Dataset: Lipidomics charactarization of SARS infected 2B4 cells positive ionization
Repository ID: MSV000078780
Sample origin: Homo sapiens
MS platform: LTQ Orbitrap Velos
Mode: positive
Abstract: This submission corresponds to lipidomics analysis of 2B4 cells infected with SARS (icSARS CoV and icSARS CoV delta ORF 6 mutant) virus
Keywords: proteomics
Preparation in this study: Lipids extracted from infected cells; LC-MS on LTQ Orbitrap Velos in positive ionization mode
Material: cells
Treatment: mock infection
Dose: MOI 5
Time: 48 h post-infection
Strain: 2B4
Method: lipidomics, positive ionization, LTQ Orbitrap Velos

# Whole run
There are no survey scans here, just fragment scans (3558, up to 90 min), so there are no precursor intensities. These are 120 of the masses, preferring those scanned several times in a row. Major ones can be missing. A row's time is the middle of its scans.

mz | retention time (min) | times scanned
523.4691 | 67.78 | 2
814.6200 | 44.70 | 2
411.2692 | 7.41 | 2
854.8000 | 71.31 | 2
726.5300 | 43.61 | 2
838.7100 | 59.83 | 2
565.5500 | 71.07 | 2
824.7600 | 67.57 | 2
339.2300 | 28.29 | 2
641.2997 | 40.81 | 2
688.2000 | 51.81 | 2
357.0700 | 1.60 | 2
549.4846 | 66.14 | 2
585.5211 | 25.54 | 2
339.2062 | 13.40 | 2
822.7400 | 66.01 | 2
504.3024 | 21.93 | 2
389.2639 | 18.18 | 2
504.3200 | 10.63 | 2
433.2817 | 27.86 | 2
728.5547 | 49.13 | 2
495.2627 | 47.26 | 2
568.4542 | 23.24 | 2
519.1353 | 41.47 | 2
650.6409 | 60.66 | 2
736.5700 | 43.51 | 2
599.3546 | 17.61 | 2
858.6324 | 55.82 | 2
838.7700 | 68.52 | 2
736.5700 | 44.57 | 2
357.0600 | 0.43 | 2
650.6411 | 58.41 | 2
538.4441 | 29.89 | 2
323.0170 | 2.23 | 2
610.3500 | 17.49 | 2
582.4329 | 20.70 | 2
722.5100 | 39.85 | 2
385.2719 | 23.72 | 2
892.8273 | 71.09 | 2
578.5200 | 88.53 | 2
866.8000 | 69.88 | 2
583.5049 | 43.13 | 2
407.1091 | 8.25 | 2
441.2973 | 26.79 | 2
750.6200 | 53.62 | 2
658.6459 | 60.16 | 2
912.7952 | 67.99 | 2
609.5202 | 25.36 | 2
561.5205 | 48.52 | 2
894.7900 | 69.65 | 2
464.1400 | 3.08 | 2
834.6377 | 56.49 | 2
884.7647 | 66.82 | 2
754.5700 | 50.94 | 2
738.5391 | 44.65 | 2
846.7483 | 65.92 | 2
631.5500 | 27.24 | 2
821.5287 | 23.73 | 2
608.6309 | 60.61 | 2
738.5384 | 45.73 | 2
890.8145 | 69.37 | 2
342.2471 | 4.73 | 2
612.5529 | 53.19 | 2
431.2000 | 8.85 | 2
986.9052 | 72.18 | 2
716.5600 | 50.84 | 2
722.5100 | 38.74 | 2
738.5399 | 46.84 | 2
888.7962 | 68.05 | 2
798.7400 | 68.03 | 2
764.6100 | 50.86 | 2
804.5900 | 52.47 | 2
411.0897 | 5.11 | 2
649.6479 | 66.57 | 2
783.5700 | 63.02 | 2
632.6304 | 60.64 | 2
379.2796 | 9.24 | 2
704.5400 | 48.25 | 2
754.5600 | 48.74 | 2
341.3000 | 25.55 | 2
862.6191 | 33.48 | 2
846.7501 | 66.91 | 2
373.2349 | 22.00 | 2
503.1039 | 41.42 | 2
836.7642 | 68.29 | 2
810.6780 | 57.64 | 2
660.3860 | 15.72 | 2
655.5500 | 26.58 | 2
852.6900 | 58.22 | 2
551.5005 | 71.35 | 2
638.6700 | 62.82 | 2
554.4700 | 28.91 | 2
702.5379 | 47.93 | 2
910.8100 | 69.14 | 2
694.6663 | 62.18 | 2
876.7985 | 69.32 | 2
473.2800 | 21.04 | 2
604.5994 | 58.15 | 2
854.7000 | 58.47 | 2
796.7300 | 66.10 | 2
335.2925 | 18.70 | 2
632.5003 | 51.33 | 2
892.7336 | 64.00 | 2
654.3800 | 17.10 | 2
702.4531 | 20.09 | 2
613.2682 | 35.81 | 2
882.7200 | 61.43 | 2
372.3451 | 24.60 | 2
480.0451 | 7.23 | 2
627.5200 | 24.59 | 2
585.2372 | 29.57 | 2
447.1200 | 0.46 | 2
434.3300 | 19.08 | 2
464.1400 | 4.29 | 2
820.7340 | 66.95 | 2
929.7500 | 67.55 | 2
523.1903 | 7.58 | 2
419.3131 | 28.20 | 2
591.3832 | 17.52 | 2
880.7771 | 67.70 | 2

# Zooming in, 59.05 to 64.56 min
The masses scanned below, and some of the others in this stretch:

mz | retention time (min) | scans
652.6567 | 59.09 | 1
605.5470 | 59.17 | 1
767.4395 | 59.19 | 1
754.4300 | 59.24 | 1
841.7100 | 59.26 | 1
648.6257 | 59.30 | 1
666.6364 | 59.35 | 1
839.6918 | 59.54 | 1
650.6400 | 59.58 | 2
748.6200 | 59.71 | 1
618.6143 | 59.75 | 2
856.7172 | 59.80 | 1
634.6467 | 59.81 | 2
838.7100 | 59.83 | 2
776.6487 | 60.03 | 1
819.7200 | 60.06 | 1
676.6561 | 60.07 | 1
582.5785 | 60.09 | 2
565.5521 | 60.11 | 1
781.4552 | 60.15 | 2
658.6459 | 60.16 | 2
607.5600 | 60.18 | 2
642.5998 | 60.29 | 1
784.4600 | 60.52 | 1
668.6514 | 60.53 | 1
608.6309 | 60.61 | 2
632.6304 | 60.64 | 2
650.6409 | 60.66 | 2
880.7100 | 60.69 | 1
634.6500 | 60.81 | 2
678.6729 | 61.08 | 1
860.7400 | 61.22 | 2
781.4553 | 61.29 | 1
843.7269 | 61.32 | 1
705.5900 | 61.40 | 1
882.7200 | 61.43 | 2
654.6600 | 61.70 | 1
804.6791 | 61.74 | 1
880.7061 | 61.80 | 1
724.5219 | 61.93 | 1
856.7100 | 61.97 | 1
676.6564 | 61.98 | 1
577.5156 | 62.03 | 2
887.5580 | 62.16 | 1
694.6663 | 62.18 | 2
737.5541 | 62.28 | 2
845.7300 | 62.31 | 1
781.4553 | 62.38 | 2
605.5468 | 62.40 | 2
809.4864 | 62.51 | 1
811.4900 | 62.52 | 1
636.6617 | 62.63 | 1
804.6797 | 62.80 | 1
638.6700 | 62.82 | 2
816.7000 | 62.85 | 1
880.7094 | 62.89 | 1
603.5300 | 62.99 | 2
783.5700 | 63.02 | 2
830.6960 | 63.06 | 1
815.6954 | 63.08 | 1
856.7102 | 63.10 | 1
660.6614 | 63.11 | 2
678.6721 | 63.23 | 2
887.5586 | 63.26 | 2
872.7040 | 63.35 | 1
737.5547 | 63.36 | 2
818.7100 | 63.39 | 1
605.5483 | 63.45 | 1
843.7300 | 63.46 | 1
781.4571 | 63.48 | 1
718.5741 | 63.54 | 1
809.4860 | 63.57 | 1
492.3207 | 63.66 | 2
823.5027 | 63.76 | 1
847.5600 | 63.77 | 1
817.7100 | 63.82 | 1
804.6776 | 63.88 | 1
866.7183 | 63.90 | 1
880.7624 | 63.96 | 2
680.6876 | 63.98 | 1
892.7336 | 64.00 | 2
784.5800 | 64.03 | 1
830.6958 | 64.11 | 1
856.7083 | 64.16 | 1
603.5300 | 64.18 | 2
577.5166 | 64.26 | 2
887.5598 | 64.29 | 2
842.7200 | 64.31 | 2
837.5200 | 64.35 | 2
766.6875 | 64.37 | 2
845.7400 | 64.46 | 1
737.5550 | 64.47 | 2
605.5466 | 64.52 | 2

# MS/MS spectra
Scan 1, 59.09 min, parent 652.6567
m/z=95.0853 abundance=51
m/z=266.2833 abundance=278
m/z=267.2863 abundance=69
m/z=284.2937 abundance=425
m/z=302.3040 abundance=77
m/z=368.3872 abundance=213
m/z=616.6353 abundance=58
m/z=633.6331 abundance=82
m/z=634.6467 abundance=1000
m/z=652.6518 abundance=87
C42H86NO3+; most likely C42H85NO3 as [M+H]+. No structure assigned. Confidence 0.99. Class: Sphingolipids.
Peak formulas, by exact mass:
  m/z 95.0853 C7H11+
  m/z 266.2833 C18H36N+
  m/z 284.2937 C18H38NO+
  m/z 302.3040 C18H40NO2+
  m/z 368.3872 C24H50NO+
  m/z 616.6353 C42H82NO+ (2 H2O lost)
  m/z 634.6467 C42H84NO2+ (H2O lost)
  m/z 652.6518 C42H86NO3+ precursor

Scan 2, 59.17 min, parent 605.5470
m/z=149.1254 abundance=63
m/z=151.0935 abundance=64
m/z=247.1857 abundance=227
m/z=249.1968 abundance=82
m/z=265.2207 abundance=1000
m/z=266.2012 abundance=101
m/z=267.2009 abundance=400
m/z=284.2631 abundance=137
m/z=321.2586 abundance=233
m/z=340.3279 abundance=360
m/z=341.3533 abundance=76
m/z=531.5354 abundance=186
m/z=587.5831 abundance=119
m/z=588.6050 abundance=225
Best ion formula, uncertain: C39H73O4+.

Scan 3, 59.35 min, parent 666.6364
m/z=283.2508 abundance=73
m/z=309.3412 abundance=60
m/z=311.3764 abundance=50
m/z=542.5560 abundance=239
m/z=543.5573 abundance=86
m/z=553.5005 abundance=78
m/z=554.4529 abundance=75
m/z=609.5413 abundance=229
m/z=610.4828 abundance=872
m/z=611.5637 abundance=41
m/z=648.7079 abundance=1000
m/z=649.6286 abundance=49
Best ion formula, uncertain: C42H84NO4+. Some main peaks are unassigned, so the spectrum may be mixed.

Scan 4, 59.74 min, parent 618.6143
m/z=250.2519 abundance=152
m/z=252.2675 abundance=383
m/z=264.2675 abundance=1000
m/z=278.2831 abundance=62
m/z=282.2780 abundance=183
Fragments are those of a ceramide. Mass fits Cer 18:1;O2/23:0, C41H81NO3, as [M+H-H2O]+. Double-bond positions are not determined.
Peak formulas, by exact mass:
  m/z 250.2519 C17H32N+
  m/z 252.2675 C17H34N+
  m/z 264.2675 C18H34N+
  m/z 278.2831 C19H36N+
  m/z 282.2780 C18H36NO+

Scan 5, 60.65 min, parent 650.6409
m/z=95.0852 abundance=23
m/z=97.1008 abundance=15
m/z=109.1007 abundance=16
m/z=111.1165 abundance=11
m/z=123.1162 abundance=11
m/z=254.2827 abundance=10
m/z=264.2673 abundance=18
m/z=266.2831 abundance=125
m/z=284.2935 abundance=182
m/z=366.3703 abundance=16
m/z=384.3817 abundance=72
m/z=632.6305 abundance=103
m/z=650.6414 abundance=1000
Composition C42H84NO3+; not identified further. Confidence 1.00. Class: Sphingolipids.
Peak formulas, by exact mass:
  m/z 95.0852 C7H11+
  m/z 97.1008 C7H13+
  m/z 109.1007 C8H13+
  m/z 111.1165 C8H15+
  m/z 123.1162 C9H15+
  m/z 254.2827 C17H36N+
  m/z 264.2673 C18H34N+
  m/z 266.2831 C18H36N+
  m/z 284.2935 C18H38NO+
  m/z 366.3703 C24H48NO+
  m/z 384.3817 C24H50NO2+
  m/z 632.6305 C42H82NO2+ (H2O lost)
  m/z 650.6414 C42H84NO3+ precursor

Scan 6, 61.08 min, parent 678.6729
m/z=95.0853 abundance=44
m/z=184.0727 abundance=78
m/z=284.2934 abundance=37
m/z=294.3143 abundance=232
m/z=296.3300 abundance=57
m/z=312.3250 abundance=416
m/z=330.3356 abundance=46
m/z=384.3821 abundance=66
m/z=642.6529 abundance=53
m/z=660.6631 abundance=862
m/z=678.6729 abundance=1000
C44H88NO3+; most likely C44H87NO3 as [M+H]+. No structure assigned. Confidence 0.98.
Peak formulas, by exact mass:
  m/z 95.0853 C7H11+
  m/z 284.2934 C18H38NO+
  m/z 294.3143 C20H40N+
  m/z 296.3300 C20H42N+
  m/z 312.3250 C20H42NO+
  m/z 330.3356 C20H44NO2+
  m/z 384.3821 C24H50NO2+
  m/z 642.6529 C44H84NO+ (2 H2O lost)
  m/z 660.6631 C44H86NO2+ (H2O lost)
  m/z 678.6729 C44H88NO3+ precursor

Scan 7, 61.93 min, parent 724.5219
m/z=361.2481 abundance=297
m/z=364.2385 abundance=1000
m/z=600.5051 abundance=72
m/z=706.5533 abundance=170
Candidate ion formulas, none certain: C39H76NNaO7P+ 0.32; C43H70N3O6+ 0.12.

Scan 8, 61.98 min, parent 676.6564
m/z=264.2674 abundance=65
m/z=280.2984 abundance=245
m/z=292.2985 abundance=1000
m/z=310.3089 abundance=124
Composition C44H86NO3+; not identified further. Confidence 1.00.
Peak formulas, by exact mass:
  m/z 264.2674 C18H34N+
  m/z 280.2984 C19H38N+
  m/z 292.2985 C20H38N+
  m/z 310.3089 C20H40NO+

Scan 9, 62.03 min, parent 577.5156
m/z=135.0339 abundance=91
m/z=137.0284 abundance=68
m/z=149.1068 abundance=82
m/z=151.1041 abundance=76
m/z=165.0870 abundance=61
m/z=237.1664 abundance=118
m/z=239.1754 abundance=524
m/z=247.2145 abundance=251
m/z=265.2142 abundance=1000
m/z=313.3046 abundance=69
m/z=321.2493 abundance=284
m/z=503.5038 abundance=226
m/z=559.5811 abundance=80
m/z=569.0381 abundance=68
Composition C37H69O4+; not identified further. This scan alone may not settle the call.

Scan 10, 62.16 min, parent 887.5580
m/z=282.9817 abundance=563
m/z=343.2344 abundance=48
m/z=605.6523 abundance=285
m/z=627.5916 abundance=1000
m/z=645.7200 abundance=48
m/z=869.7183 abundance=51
C45H85NaO13P+; most likely C45H85O13P as [M+Na]+. No structure assigned. This scan alone may not settle the call. Confidence 0.93.
Peak formulas, by exact mass:
  m/z 282.9817 C5H9NaO10P+
  m/z 343.2344 C17H37NaO3P+

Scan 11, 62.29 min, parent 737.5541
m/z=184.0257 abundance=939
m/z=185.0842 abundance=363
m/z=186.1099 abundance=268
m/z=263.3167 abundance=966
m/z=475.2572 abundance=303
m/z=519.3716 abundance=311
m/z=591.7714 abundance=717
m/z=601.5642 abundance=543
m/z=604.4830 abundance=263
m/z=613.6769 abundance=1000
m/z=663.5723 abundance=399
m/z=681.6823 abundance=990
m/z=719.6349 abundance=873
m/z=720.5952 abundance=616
Best ion formula, uncertain: C42H78N2O6P+. This scan alone may not settle the call. Some main peaks are unassigned, so the spectrum may be mixed.

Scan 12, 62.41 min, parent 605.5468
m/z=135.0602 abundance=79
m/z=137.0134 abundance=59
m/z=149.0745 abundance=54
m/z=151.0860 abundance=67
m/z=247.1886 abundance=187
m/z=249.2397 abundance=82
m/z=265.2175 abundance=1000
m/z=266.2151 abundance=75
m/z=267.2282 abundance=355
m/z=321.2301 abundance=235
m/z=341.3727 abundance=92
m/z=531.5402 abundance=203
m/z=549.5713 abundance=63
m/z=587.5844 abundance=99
Composition C39H73O4+; not identified further. This scan alone may not settle the call.

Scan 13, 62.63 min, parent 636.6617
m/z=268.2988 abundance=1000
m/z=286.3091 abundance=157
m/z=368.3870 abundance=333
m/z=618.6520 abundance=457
[M+H]+ of C42H85NO2; a weak lead is N-[(2S,3R)-3-hydroxyoctadecan-2-yl]tetracosanamide, CCCCCCCCCCCCCCCCCCCCCCCC(=O)NC(C)C(O)CCCCCCCCCCCCCCC or something close to it. Confidence 0.53.
Peak formulas, by exact mass:
  m/z 268.2988 C18H38N+
  m/z 286.3091 C18H40NO+
  m/z 368.3870 C24H50NO+
  m/z 618.6520 C42H84NO+ (H2O lost)

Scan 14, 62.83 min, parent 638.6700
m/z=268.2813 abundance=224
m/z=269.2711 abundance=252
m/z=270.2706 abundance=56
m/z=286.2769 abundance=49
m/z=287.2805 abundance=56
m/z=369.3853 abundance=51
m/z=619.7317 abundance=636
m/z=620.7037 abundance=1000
Likely inorganic or metal-containing ion. This scan alone may not settle the call. Confidence 0.73.

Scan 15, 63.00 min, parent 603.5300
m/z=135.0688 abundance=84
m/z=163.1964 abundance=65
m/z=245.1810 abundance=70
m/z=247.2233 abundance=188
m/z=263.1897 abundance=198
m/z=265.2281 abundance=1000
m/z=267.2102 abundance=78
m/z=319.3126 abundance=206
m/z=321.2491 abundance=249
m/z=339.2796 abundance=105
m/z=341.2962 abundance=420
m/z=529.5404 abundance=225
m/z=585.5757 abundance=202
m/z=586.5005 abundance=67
Best ion formula, uncertain: C39H71O4+. This scan alone may not settle the call. Some main peaks are unassigned, so the spectrum may be mixed.

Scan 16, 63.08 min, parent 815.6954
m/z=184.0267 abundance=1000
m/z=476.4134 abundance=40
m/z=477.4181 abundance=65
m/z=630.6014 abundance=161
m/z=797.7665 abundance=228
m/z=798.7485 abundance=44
Best ion formula, uncertain: C47H96N2O6P+. This scan alone may not settle the call.

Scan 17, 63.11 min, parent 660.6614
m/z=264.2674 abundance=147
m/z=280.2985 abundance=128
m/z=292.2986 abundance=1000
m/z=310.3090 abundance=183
Composition C44H86NO2+; not identified further. Confidence 1.00. Class: Sphingolipids.
Peak formulas, by exact mass:
  m/z 264.2674 C18H34N+
  m/z 280.2985 C19H38N+
  m/z 292.2986 C20H38N+
  m/z 310.3090 C20H40NO+

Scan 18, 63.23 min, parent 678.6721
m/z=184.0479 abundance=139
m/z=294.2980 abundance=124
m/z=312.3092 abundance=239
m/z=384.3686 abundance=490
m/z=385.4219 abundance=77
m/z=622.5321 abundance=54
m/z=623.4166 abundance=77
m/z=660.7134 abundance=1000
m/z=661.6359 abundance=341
Composition C44H88NO3+; not identified further. This scan alone may not settle the call.

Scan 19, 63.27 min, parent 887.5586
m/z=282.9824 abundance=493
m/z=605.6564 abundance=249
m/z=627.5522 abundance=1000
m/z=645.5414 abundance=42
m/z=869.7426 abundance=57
Probably PI 38:4, C47H83O13P, as [M+H]+. This scan alone may not settle the call. Confidence 0.72.
Peak formulas, by exact mass:
  m/z 627.5522 C38H75O6+
  m/z 645.5414 C41H73O5+

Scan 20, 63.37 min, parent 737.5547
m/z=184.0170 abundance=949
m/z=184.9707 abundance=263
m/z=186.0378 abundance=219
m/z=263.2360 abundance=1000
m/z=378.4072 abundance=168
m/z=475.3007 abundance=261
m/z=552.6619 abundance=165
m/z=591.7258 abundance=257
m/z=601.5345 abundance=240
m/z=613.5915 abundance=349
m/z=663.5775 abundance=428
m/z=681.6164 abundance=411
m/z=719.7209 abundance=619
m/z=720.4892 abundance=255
Best ion formula, uncertain: C42H78N2O6P+. This scan alone may not settle the call.

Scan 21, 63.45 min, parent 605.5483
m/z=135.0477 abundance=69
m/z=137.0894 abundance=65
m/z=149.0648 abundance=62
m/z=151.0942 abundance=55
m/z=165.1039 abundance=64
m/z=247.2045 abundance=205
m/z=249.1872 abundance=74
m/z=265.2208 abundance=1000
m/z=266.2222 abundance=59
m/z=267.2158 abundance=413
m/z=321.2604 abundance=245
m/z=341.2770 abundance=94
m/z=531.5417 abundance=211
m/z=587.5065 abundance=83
Composition C39H73O4+; not identified further. This scan alone may not settle the call.

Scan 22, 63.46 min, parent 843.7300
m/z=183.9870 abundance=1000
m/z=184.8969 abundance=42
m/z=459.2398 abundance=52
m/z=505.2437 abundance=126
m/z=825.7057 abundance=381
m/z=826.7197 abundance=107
Best ion formula, uncertain: C49H100N2O6P+. This scan alone may not settle the call.

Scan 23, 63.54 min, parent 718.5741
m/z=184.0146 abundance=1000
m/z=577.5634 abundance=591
Best ion formula, uncertain: C40H81NO7P+. This scan alone may not settle the call. Confidence 0.61.
Peak formulas, by exact mass:
  m/z 184.0146 C7H7NO3P+

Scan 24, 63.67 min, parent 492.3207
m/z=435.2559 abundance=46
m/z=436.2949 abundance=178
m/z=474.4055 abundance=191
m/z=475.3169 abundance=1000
Best ion formula, uncertain: C28H47NO4P+. Another ion of the same compound would help confirm this.

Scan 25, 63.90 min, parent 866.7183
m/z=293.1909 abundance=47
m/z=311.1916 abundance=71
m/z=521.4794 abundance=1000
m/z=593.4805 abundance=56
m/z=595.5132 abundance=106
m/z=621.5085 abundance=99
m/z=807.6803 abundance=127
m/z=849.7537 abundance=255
Composition C55H96NO6+; not identified further. Confidence 0.98. Class: Glycerolipids. This scan alone may not settle the call.
Peak formulas, by exact mass:
  m/z 807.6803 C53H91O5+ (C2H5NO lost)

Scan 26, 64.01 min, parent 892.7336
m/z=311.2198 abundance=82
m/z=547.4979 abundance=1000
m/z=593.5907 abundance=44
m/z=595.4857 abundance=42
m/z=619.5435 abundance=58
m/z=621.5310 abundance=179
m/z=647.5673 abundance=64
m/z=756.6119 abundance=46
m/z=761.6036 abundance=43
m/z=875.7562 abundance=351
Composition C57H98NO6+; not identified further. This scan alone may not settle the call.

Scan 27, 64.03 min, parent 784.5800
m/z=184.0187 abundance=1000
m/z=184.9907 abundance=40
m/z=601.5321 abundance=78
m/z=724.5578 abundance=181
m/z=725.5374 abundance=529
Best ion formula, uncertain: C44H83NO8P+. This scan alone may not settle the call. Some main peaks are unassigned, so the spectrum may be mixed.

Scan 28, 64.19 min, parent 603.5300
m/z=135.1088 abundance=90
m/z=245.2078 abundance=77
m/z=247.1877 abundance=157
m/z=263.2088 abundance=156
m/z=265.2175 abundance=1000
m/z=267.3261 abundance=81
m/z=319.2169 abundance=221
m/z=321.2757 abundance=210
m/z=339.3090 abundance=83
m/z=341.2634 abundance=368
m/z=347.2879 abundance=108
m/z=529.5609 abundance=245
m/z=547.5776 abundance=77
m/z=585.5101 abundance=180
Best ion formula, uncertain: C39H71O4+. This scan alone may not settle the call.

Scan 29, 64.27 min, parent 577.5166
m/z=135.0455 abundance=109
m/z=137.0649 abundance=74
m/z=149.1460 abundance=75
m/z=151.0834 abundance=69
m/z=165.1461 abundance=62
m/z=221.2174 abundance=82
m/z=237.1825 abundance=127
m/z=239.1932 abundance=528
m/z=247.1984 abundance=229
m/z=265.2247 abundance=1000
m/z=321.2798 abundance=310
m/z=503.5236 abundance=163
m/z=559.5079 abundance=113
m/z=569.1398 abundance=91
Composition C37H69O4+; not identified further. This scan alone may not settle the call.

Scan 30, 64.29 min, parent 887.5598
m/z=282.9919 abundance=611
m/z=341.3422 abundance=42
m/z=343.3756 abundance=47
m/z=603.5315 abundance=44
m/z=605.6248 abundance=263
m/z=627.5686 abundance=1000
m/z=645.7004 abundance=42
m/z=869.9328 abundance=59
C45H85NaO13P+; most likely C45H85O13P as [M+Na]+. No structure assigned. This scan alone may not settle the call. Confidence 0.93.
Peak formulas, by exact mass:
  m/z 627.5686 C42H75O3+

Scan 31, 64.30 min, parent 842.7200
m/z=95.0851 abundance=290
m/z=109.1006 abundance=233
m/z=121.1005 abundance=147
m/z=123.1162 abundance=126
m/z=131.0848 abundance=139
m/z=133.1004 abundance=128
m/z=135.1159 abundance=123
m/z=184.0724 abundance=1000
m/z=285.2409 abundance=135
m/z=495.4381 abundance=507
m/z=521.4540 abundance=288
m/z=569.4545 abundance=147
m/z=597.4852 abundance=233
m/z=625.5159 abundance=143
Level 3: TG 50:5 | C53H92O6 | [M+NH4]+. Only the total of carbons and double bonds is known.
Peak formulas, by exact mass:
  m/z 95.0851 C7H11+
  m/z 109.1006 C8H13+
  m/z 121.1005 C9H13+
  m/z 123.1162 C9H15+
  m/z 131.0848 C10H11+
  m/z 133.1004 C10H13+
  m/z 135.1159 C10H15+
  m/z 285.2409 C17H33O3+
  m/z 495.4381 C31H59O4+
  m/z 521.4540 C33H61O4+
  m/z 569.4545 C37H61O4+
  m/z 597.4852 C39H65O4+
  m/z 625.5159 C41H69O4+

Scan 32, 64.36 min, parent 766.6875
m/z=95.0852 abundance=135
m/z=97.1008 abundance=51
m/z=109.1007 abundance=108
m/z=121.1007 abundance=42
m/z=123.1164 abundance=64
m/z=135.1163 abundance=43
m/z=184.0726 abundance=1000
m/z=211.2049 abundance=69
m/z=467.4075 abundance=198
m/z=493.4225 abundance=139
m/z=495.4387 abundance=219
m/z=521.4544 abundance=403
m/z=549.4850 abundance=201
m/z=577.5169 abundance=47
Level 3: TG 44:1 | C47H88O6 | [M+NH4]+.
Peak formulas, by exact mass:
  m/z 95.0852 C7H11+
  m/z 97.1008 C7H13+
  m/z 109.1007 C8H13+
  m/z 121.1007 C9H13+
  m/z 123.1164 C9H15+
  m/z 135.1163 C10H15+
  m/z 211.2049 C14H27O+
  m/z 467.4075 C29H55O4+
  m/z 493.4225 C31H57O4+
  m/z 495.4387 C31H59O4+
  m/z 521.4544 C33H61O4+
  m/z 549.4850 C35H65O4+
  m/z 577.5169 C37H69O4+ (C10H23NO2 lost)

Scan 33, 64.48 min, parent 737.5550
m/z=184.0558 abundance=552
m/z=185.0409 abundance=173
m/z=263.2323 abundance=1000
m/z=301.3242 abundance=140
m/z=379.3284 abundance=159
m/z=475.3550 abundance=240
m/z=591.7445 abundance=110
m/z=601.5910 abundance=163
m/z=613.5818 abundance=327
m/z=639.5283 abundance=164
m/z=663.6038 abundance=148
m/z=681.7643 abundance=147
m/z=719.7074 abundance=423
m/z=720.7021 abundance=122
Best ion formula, uncertain: C42H78N2O6P+. This scan alone may not settle the call.

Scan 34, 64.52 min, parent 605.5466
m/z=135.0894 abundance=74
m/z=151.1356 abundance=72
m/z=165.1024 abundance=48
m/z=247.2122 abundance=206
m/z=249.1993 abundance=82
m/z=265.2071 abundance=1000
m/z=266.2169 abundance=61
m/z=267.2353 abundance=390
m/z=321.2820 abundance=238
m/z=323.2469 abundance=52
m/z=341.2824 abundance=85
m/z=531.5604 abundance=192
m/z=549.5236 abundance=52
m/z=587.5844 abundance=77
Composition C39H73O4+; not identified further. This scan alone may not settle the call.

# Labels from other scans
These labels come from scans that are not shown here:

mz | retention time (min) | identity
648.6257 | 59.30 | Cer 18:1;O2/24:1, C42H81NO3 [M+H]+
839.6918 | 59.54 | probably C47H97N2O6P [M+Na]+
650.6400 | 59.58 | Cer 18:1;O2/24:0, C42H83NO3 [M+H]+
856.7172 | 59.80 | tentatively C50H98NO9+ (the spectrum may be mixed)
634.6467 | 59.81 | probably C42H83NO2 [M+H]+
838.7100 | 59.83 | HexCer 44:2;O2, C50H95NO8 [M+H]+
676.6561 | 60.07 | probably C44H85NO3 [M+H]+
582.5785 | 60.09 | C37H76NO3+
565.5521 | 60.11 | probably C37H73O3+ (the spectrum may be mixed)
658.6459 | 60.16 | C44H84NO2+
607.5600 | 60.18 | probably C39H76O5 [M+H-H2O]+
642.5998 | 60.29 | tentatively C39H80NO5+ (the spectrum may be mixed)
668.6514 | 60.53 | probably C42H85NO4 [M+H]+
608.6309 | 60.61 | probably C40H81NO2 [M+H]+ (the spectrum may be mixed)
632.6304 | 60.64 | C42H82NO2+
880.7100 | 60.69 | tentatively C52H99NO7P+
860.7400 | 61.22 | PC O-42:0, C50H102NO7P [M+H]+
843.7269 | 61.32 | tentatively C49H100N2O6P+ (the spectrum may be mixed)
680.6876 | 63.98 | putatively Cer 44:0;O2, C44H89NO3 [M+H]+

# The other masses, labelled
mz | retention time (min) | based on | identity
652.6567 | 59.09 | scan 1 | probably C42H85NO3 [M+H]+
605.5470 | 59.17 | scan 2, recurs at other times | tentatively C39H73O4+ (perhaps background, or a peak's tail)
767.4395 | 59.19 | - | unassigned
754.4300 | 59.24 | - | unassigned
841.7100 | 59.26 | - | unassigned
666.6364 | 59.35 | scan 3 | tentatively C42H84NO4+ (the spectrum may be mixed)
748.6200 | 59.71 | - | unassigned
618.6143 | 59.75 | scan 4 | Cer 18:1;O2/23:0, C41H81NO3 [M+H-H2O]+
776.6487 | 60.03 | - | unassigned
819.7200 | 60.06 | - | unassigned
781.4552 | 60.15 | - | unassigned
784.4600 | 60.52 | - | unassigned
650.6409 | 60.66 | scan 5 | C42H84NO3+
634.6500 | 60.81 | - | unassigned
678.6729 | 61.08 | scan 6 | probably C44H87NO3 [M+H]+
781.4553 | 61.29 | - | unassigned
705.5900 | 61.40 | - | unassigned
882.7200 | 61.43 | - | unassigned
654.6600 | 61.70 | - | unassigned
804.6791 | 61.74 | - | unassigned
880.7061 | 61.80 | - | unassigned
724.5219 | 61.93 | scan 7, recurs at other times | unassigned (perhaps background, or a peak's tail)
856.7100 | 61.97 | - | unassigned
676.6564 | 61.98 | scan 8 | C44H86NO3+
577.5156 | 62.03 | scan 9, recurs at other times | probably C37H69O4+ (perhaps background, or a peak's tail)
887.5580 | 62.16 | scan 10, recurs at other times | probably C45H85O13P [M+Na]+ (perhaps background, or a peak's tail)
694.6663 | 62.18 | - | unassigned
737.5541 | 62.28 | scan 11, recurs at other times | tentatively C42H78N2O6P+ (the spectrum may be mixed) (perhaps background, or a peak's tail)
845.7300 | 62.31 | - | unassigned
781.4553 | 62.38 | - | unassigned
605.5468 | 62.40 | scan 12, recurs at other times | probably C39H73O4+ (perhaps background, or a peak's tail)
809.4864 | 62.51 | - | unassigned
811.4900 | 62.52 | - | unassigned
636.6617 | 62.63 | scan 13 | tentatively N-[(2S,3R)-3-hydroxyoctadecan-2-yl]tetracosanamide or an isomer, C42H85NO2 [M+H]+
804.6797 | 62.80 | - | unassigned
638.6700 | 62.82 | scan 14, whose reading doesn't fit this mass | unassigned
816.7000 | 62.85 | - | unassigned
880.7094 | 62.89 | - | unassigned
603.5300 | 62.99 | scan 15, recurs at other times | tentatively C39H71O4+ (the spectrum may be mixed) (perhaps background, or a peak's tail)
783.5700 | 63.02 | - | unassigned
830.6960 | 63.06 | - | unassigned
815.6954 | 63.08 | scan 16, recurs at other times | tentatively C47H96N2O6P+ (perhaps background, or a peak's tail)
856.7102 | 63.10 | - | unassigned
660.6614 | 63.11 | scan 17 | C44H86NO2+
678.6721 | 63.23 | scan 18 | probably C44H88NO3+
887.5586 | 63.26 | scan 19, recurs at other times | likely PI 38:4, C47H83O13P [M+H]+ (perhaps background, or a peak's tail)
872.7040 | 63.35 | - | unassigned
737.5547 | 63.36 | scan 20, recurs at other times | tentatively C42H78N2O6P+ (perhaps background, or a peak's tail)
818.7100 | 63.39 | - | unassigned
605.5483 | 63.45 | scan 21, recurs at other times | probably C39H73O4+ (perhaps background, or a peak's tail)
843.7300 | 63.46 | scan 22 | tentatively C49H100N2O6P+
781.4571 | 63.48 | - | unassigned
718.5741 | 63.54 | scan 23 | tentatively C40H81NO7P+
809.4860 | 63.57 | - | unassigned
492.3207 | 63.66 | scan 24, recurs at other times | tentatively C28H47NO4P+ (perhaps background, or a peak's tail)
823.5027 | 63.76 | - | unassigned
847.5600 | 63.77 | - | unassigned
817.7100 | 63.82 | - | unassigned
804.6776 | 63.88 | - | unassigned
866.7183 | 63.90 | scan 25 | probably C55H96NO6+
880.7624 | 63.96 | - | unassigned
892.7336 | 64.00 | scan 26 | probably C57H98NO6+
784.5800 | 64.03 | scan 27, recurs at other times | tentatively C44H83NO8P+ (the spectrum may be mixed) (perhaps background, or a peak's tail)
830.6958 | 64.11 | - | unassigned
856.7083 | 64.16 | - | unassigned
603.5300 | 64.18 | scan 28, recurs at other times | tentatively C39H71O4+ (perhaps background, or a peak's tail)
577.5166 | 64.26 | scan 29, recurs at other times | probably C37H69O4+ (perhaps background, or a peak's tail)
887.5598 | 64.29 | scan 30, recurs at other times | probably C45H85O13P [M+Na]+ (perhaps background, or a peak's tail)
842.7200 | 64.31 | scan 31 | TG 50:5, C53H92O6 [M+NH4]+
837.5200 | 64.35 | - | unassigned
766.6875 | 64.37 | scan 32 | TG 44:1, C47H88O6 [M+NH4]+
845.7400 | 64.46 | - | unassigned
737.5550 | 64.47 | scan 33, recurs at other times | tentatively C42H78N2O6P+ (perhaps background, or a peak's tail)
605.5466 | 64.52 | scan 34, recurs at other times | probably C39H73O4+ (perhaps background, or a peak's tail)